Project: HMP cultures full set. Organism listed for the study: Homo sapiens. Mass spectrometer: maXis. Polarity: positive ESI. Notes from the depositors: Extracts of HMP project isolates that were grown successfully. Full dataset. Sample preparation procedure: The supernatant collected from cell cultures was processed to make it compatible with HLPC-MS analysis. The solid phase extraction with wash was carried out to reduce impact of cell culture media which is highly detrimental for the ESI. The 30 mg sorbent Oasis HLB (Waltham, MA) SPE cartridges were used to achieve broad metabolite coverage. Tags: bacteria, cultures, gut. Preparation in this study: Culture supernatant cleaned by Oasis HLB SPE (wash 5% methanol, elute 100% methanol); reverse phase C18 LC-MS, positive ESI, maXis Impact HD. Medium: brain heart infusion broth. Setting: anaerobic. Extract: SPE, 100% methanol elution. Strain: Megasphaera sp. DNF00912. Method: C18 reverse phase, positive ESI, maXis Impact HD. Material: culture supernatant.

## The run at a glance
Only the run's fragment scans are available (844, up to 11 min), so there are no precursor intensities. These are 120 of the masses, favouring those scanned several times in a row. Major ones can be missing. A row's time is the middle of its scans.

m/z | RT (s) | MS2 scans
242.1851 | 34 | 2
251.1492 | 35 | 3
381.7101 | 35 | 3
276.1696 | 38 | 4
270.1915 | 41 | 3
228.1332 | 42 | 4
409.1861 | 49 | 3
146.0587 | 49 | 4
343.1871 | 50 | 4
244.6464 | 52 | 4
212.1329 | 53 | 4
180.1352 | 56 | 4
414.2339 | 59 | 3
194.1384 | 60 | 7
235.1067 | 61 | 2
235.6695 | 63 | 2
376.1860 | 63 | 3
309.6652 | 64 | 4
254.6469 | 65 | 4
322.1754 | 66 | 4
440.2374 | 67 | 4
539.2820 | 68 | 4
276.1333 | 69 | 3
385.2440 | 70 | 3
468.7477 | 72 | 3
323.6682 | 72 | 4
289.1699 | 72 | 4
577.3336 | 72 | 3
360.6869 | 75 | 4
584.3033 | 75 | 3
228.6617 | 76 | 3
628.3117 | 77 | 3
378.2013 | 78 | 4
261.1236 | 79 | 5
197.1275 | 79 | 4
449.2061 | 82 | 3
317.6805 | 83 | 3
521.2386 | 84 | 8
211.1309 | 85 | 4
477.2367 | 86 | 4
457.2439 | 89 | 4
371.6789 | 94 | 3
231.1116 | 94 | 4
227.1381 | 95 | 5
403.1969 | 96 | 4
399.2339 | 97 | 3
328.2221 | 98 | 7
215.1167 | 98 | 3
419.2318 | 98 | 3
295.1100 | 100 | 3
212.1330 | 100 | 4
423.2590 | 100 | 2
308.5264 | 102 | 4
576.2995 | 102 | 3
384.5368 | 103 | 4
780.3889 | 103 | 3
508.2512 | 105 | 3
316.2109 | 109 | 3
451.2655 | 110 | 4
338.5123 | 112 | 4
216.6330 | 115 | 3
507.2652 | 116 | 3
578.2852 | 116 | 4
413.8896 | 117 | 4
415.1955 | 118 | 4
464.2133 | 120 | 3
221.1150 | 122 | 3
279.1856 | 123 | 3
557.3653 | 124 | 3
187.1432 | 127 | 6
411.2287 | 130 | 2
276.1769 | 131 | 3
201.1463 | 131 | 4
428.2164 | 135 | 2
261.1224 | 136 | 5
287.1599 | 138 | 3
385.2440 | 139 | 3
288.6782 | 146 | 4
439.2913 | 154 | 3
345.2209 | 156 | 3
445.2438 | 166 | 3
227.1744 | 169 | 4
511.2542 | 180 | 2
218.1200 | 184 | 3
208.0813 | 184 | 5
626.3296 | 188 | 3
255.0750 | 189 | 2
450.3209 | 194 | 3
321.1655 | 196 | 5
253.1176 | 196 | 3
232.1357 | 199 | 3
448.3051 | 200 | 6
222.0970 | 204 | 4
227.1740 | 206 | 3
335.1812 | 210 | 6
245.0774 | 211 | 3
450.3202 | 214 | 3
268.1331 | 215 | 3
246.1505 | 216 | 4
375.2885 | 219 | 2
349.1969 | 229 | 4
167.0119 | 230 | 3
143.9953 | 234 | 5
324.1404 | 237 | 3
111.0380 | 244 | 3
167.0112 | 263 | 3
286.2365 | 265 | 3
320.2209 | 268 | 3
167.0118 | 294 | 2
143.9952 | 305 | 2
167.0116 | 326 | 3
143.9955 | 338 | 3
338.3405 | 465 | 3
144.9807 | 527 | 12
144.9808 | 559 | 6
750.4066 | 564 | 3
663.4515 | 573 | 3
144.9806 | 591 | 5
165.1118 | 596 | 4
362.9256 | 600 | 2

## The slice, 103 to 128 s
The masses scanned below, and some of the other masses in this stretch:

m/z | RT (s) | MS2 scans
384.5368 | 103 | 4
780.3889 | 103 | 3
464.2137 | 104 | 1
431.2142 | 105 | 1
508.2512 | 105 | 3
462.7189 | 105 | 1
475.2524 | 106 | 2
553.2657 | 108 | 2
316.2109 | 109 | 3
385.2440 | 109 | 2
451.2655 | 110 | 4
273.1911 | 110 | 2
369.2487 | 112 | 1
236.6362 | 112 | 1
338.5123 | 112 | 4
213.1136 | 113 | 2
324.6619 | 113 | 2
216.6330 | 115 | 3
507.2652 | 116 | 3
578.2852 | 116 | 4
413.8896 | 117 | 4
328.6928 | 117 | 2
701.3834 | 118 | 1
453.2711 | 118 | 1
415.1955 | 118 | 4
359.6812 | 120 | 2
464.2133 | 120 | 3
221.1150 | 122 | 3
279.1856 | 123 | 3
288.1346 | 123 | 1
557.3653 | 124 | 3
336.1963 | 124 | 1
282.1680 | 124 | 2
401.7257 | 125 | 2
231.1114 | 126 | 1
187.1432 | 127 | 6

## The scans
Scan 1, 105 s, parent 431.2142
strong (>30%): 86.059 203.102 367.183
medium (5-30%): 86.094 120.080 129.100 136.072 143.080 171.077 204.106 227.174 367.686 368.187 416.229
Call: Tentative composition C18H31N4O8+. The call may need more than this one scan. Confidence 0.56.
Annotated peaks: 227.174 C12H23N2O2+; 203.102 C8H15N2O4+; 171.077 C7H11N2O3+; 143.080 C6H11N2O2+; 86.059 C4H8NO+

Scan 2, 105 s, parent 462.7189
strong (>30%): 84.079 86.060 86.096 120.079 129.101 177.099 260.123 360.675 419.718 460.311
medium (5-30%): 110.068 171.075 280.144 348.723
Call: Small ions: 86.096 C5H12N+, 86.060 C4H8NO+. Formula: undetermined. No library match.

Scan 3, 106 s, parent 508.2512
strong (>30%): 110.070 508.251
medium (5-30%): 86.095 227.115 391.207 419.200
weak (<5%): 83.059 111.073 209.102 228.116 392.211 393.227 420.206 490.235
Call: C22H34N7O7+; most likely C22H33N7O7 as [M+H]+. No structure assigned. Confidence 0.91. Class: Polypeptides.
Candidates for C22H33N7O7 [M+H]+, with the chance of each: CCC(C)C(NC(=O)CNC(=O)C1CCC(=O)N1)C(=O)NC(Cc1cnc[nH]1)C(=O)NC(C)C(=O)O (in silico): 21%; other: 79%
Annotated peaks: 508.251 C22H34N7O7+ precursor; 419.200 C19H27N6O5+ (loss of C3H7NO2); 391.207 C18H27N6O4+ (loss of C4H7NO3); 110.070 C5H8N3+; 86.095 C5H12N+; 83.059 C4H7N2+

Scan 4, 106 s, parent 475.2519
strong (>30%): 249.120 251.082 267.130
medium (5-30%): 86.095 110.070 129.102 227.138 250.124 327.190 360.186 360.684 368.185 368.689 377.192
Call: Composition C22H36N4NaO6+; not identified further. This scan alone may not settle the call. Confidence 0.91.
Annotated peaks: 368.185 C20H27NNaO4+ (loss of C2H9N3O2); 360.186 C17H27N3NaO4+ (loss of C5H9NO2); 227.138 C11H19N2O3+; 129.102 C6H13N2O+

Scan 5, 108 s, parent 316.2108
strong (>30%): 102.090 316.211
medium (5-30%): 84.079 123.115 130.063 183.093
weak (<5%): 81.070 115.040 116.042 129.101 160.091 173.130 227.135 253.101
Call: Composition C16H30NO5+; not identified further. This scan alone may not settle the call.

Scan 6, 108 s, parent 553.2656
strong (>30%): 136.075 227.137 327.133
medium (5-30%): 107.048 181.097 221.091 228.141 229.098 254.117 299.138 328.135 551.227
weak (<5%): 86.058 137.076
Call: C29H37N4O7+; most likely C29H36N4O7 as [M+H]+. No structure assigned. Confidence 0.82.
Annotated peaks: 327.133 C18H19N2O4+; 299.138 C17H19N2O3+; 254.117 C16H16NO2+; 229.098 C13H13N2O2+; 227.137 C11H19N2O3+; 221.091 C11H13N2O3+; 181.097 C9H13N2O2+; 136.075 C8H10NO+; 107.048 C7H7O+

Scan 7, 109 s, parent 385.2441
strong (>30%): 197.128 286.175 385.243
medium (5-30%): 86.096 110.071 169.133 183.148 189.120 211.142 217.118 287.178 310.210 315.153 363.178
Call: C18H33N4O5+; most likely C18H32N4O5 as [M+H]+. No structure assigned. Confidence 0.98. Class: Polypeptides.
Candidates for C18H32N4O5 [M+H]+, with the chance of each: CC(C)CC(NC(=O)C1CCCN1C(=O)C(N)C(C)C)C(=O)NCC(=O)O (in silico): 15%; CCC(C)C(NC(=O)C1CCCN1C(=O)C(N)C(C)C)C(=O)NCC(=O)O (in silico): 4%; other: 81%
Annotated peaks: 385.243 C18H33N4O5+ precursor; 310.210 C16H28N3O3+ (loss of C2H5NO2); 286.175 C13H24N3O4+ (loss of C5H9NO); 217.118 C9H17N2O4+ (loss of C9H16N2O); 211.142 C11H19N2O2+ (loss of C7H14N2O3); 197.128 C10H17N2O2+ (loss of C8H16N2O3); 183.148 C10H19N2O+; 169.133 C9H17N2O+; 110.071 C5H8N3+; 86.096 C5H12N+

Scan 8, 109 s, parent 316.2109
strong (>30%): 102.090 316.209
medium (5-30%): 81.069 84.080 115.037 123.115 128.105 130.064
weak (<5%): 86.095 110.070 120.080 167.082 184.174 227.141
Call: C16H30NO5+; most likely C16H29NO5 as [M+H]+. No structure assigned. Confidence 0.91. Class: Fatty Acyls.
Candidates for C16H29NO5 [M+H]+, with the chance of each: COC(=O)CCC(=O)OCCN1C(C)(C)CC(O)CC1(C)C: 10%; CC1(C)CC(OC(=O)CCCC(=O)O)CC(C)(C)N1CCO (in silico): 4%; COC(=O)CCC(=O)OC1CC(C)(C)N(CCO)C(C)(C)C1 (in silico): 4%; other: 82%
Annotated peaks: 316.209 C16H30NO5+ precursor; 130.064 C9H8N+; 123.115 C9H15+ (loss of C7H15NO5); 102.090 C5H12NO+; 84.080 C5H10N+; 81.069 C6H9+

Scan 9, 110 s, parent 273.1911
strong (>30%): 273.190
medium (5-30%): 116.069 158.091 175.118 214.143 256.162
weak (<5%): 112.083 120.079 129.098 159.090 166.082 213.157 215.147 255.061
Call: Composition C12H25N4O3+; not identified further. This scan alone may not settle the call.

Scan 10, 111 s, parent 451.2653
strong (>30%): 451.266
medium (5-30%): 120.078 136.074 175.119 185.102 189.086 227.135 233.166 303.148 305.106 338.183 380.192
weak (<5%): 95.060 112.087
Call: Tentatively tyrosylleucylarginine, CC(C)CC(NC(=O)C(N)Cc1ccc(O)cc1)C(=O)NC(CCCN=C(N)N)C(=O)O or a related isomer (C21H34N6O5, [M+H]+). Confidence 0.51. Class: Polypeptides.
Annotated peaks: 451.266 C21H35N6O5+ precursor; 380.192 C17H26N5O5+ (loss of C4H9N); 227.135 C6H19N4O5+; 189.086 C7H13N2O4+; 185.102 C7H13N4O2+; 175.119 C6H15N4O2+; 136.074 C8H10NO+; 112.087 C5H10N3+; 95.060 C5H7N2+

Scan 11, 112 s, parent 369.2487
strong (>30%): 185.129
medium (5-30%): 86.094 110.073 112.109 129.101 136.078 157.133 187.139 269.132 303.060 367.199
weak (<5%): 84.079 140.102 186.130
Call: Tentative composition C18H33N4O4+. This scan alone may not settle the call. Confidence 0.79.
Annotated peaks: 185.129 C9H17N2O2+ (loss of C9H16N2O2); 157.133 C8H17N2O+; 129.101 C6H13N2O+

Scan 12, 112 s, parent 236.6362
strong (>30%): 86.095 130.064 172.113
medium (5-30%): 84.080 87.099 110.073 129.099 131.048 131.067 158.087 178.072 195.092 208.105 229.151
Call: Formula: undetermined. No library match.

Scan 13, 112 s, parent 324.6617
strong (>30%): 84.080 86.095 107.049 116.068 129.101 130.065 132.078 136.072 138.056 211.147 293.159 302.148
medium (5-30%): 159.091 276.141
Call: Small ions: 86.095 C5H12N+, 84.080 C5H10N+. Formula: undetermined. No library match.

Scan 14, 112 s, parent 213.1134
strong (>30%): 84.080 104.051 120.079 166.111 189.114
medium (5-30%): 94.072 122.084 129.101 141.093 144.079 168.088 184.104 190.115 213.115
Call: Tentative composition C12H13N4+.

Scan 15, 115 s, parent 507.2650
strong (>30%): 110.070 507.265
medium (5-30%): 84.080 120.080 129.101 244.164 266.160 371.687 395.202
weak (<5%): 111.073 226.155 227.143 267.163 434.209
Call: Small ions: 84.080 C5H10N+. Formula: undetermined. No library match.

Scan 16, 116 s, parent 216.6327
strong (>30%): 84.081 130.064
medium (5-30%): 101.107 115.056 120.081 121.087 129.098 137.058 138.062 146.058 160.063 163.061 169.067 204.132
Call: Formula: undetermined. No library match.

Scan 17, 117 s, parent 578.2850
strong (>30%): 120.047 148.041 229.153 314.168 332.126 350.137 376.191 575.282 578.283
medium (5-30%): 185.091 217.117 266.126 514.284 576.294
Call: C24H44N5O9S+; most likely C24H43N5O9S as [M+H]+. No structure assigned. Confidence 0.84.
Candidates for C24H43N5O9S [M+H]+, with the chance of each: CC(C)CC(NC(=O)C1CCCN1C(=O)C(CCS(C)=O)NC(=O)C(NC(=O)C(N)C(C)O)C(C)O)C(=O)O (in silico): 7%; CCC(C)C(NC(=O)C1CCCN1C(=O)C(CCS(C)=O)NC(=O)C(NC(=O)C(N)C(C)O)C(C)O)C(=O)O (in silico): 3%; other: 90%
Annotated peaks: 578.283 C24H44N5O9S+ precursor; 514.284 C23H40N5O8+ (loss of CH4OS); 350.137 C13H24N3O6S+; 332.126 C13H22N3O5S+; 229.153 C11H21N2O3+; 217.117 C9H17N2O4+; 185.091 C8H13N2O3+; 120.047 C4H10NOS+

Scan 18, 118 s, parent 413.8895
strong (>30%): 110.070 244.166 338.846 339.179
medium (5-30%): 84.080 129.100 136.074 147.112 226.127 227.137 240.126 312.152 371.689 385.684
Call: Small ions: 147.112 C6H15N2O2+, 84.080 C5H10N+. Formula: undetermined. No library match.

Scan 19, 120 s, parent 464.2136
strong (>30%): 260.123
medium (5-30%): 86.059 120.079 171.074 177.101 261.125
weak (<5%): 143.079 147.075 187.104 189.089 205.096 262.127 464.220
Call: C21H30N5O7+; most likely C21H29N5O7 as [M+H]+. No structure assigned. Confidence 0.97. Class: Carboxylic acids and derivatives.
Candidates for C21H29N5O7 [M+H]+, with the chance of each: CC(NC(=O)CNC(=O)C1CC(O)CN1C(=O)C(Cc1ccccc1)NC(=O)CN)C(=O)O (in silico): 22%; other: 78%
Annotated peaks: 260.123 C10H18N3O5+; 205.096 C11H13N2O2+; 177.101 C10H13N2O+; 86.059 C4H8NO+

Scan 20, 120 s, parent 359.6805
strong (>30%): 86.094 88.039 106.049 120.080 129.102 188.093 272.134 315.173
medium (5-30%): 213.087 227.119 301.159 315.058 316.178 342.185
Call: Small ions: 106.049 C3H8NO3+, 88.039 C3H6NO2+. Formula: undetermined. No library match.

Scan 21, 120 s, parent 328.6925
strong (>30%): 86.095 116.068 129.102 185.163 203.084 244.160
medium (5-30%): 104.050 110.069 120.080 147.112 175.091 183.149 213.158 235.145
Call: Small ions: 104.050 C7H6N+. Formula: undetermined. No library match.

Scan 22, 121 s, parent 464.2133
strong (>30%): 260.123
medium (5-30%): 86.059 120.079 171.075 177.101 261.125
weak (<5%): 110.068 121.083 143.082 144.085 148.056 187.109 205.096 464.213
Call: C21H30N5O7+; most likely C21H29N5O7 as [M+H]+. No structure assigned. Confidence 0.96. Class: Carboxylic acids and derivatives.
Candidates for C21H29N5O7 [M+H]+, with the chance of each: CC(NC(=O)CNC(=O)C1CC(O)CN1C(=O)C(Cc1ccccc1)NC(=O)CN)C(=O)O (in silico): 22%; other: 78%
Annotated peaks: 464.213 C21H30N5O7+ precursor; 260.123 C10H18N3O5+; 177.101 C10H13N2O+; 171.075 C7H11N2O3+; 86.059 C4H8NO+

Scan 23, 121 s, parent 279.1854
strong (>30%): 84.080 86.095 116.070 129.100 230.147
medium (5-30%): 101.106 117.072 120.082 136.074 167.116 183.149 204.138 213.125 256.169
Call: Tentative composition C19H23N2+. This scan alone may not settle the call. Some main peaks are unassigned, so the spectrum may be mixed.

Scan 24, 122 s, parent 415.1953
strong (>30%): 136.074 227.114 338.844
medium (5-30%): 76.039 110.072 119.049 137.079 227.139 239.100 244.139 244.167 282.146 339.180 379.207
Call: Tentative composition C21H27N4O5+. This scan alone may not settle the call. Confidence 0.59.
Annotated peaks: 339.180 C19H23N4O2+ (loss of C2H4O3); 239.100 C11H15N2O4+ (loss of C10H12N2O); 227.139 C11H19N2O3+ (loss of C10H8N2O2); 119.049 C8H7O+; 76.039 C2H6NO2+

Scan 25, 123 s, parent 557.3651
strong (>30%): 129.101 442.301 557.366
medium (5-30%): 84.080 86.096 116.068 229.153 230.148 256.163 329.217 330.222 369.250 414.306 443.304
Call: Tentatively CCC(C)C(NC(=O)C(NC(=O)C(CCCCN)NC(=O)C(N)C(C)O)C(C)C)C(=O)N1CCCC1C(=O)O or a related isomer (C26H48N6O7, [M+H]+). Confidence 0.51.
Candidates for C26H48N6O7 [M+H]+, with the chance of each: CCC(C)C(NC(=O)C(NC(=O)C(CCCCN)NC(=O)C(N)C(C)O)C(C)C)C(=O)N1CCCC1C(=O)O: 16%; other: 84%
Annotated peaks: 557.366 C26H49N6O7+ precursor; 442.301 C21H40N5O5+ (loss of C5H9NO2); 414.306 C20H40N5O4+ (loss of C6H9NO3); 329.217 C15H29N4O4+; 129.101 C6H13N2O+; 86.096 C5H12N+; 84.080 C5H10N+

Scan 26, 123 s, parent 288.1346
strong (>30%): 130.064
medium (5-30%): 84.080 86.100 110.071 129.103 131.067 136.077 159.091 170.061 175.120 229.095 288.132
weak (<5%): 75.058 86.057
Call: Tentative composition C15H18N3O3+. Confidence 0.61.
Annotated peaks: 288.132 C15H18N3O3+ precursor; 229.095 C13H13N2O2+ (loss of C2H5NO); 159.091 C10H11N2+ (loss of C5H7NO3); 136.077 C8H10NO+ (loss of C7H8N2O2); 130.064 C9H8N+ (loss of C6H10N2O3); 110.071 C5H8N3+ (loss of C10H10O3); 84.080 C5H10N+

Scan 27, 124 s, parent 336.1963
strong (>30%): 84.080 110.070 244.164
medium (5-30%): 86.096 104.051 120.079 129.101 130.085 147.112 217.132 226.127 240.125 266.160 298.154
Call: Small ions: 147.112 C6H15N2O2+, 86.096 C5H12N+, 84.080 C5H10N+. Formula: undetermined. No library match.

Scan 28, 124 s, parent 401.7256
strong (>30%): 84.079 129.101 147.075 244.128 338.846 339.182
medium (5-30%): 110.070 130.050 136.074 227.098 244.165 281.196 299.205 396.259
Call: Small ions: 130.050 C5H8NO3+, 84.079 C5H10N+. Formula: undetermined. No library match.

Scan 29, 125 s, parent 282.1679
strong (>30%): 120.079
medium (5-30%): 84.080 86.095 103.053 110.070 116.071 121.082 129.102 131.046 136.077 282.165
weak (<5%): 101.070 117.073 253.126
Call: Small ions: 116.071 C5H10NO2+, 86.095 C5H12N+, 84.080 C5H10N+. Formula: undetermined. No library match.

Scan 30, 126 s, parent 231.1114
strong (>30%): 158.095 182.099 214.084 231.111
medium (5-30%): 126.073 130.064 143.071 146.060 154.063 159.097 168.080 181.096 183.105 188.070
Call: [M+H]+ of C13H14N2O2, probably Tetrahydroharman-3-carboxylic acid, CC1NC(C(=O)O)Cc2c1[nH]c1ccccc21. Confidence 0.71. Class: Harmala alkaloids.
Candidates for C13H14N2O2 [M+H]+, with the chance of each: Tetrahydroharman-3-carboxylic acid, CC1NC(C(=O)O)Cc2c1[nH]c1ccccc21: 71%; other: 29%
Annotated peaks: 231.111 C13H15N2O2+ precursor; 214.084 C13H12NO2+ (loss of NH3); 188.070 C11H10NO2+ (loss of C2H5N); 181.096 C9H13N2O2+ (loss of C4H2); 168.080 C12H10N+ (loss of CH5NO2); 158.095 C11H12N+ (loss of C2H3NO2); 146.060 C9H8NO+ (loss of C4H7NO); 143.071 C10H9N+•; 130.064 C9H8N+ indolylmethyl (quinolinium)

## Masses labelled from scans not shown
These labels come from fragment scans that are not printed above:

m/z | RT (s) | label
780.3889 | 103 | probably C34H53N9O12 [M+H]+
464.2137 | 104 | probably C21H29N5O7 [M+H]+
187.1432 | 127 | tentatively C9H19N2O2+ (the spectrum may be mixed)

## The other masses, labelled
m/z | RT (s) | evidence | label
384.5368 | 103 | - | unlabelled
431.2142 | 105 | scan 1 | tentatively C18H31N4O8+
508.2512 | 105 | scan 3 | probably C22H33N7O7 [M+H]+
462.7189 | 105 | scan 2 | unlabelled
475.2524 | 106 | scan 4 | probably C22H36N4NaO6+
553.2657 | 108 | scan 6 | probably C29H36N4O7 [M+H]+
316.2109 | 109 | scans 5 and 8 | probably C16H29NO5 [M+H]+
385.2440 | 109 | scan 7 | probably C18H32N4O5 [M+H]+
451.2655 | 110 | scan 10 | tentatively tyrosylleucylarginine or an isomer, C21H34N6O5 [M+H]+
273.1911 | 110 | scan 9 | probably C12H25N4O3+
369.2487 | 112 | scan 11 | tentatively C18H33N4O4+
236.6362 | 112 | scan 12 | unlabelled
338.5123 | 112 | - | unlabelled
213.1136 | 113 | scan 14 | tentatively C12H13N4+
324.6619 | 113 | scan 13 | unlabelled
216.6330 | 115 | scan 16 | unlabelled
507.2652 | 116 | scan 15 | unlabelled
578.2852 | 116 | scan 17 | probably C24H43N5O9S [M+H]+
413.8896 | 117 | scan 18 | unlabelled
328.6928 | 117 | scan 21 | unlabelled
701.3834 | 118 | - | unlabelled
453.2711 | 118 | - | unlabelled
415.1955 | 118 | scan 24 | tentatively C21H27N4O5+
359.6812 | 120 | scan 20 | unlabelled
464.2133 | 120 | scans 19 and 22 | probably C21H29N5O7 [M+H]+
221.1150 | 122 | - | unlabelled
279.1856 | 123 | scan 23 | tentatively C19H23N2+ (the spectrum may be mixed)
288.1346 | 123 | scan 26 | tentatively C15H18N3O3+
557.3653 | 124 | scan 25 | tentatively CCC(C)C(NC(=O)C(NC(=O)C(CCCCN)NC(=O)C(N)C(C)O)C(C)C)C(=O)N1CCCC1C(=O)O or an isomer, C26H48N6O7 [M+H]+
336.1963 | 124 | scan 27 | unlabelled
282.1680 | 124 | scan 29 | unlabelled
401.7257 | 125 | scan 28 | unlabelled
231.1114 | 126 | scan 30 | likely Tetrahydroharman-3-carboxylic acid, C13H14N2O2 [M+H]+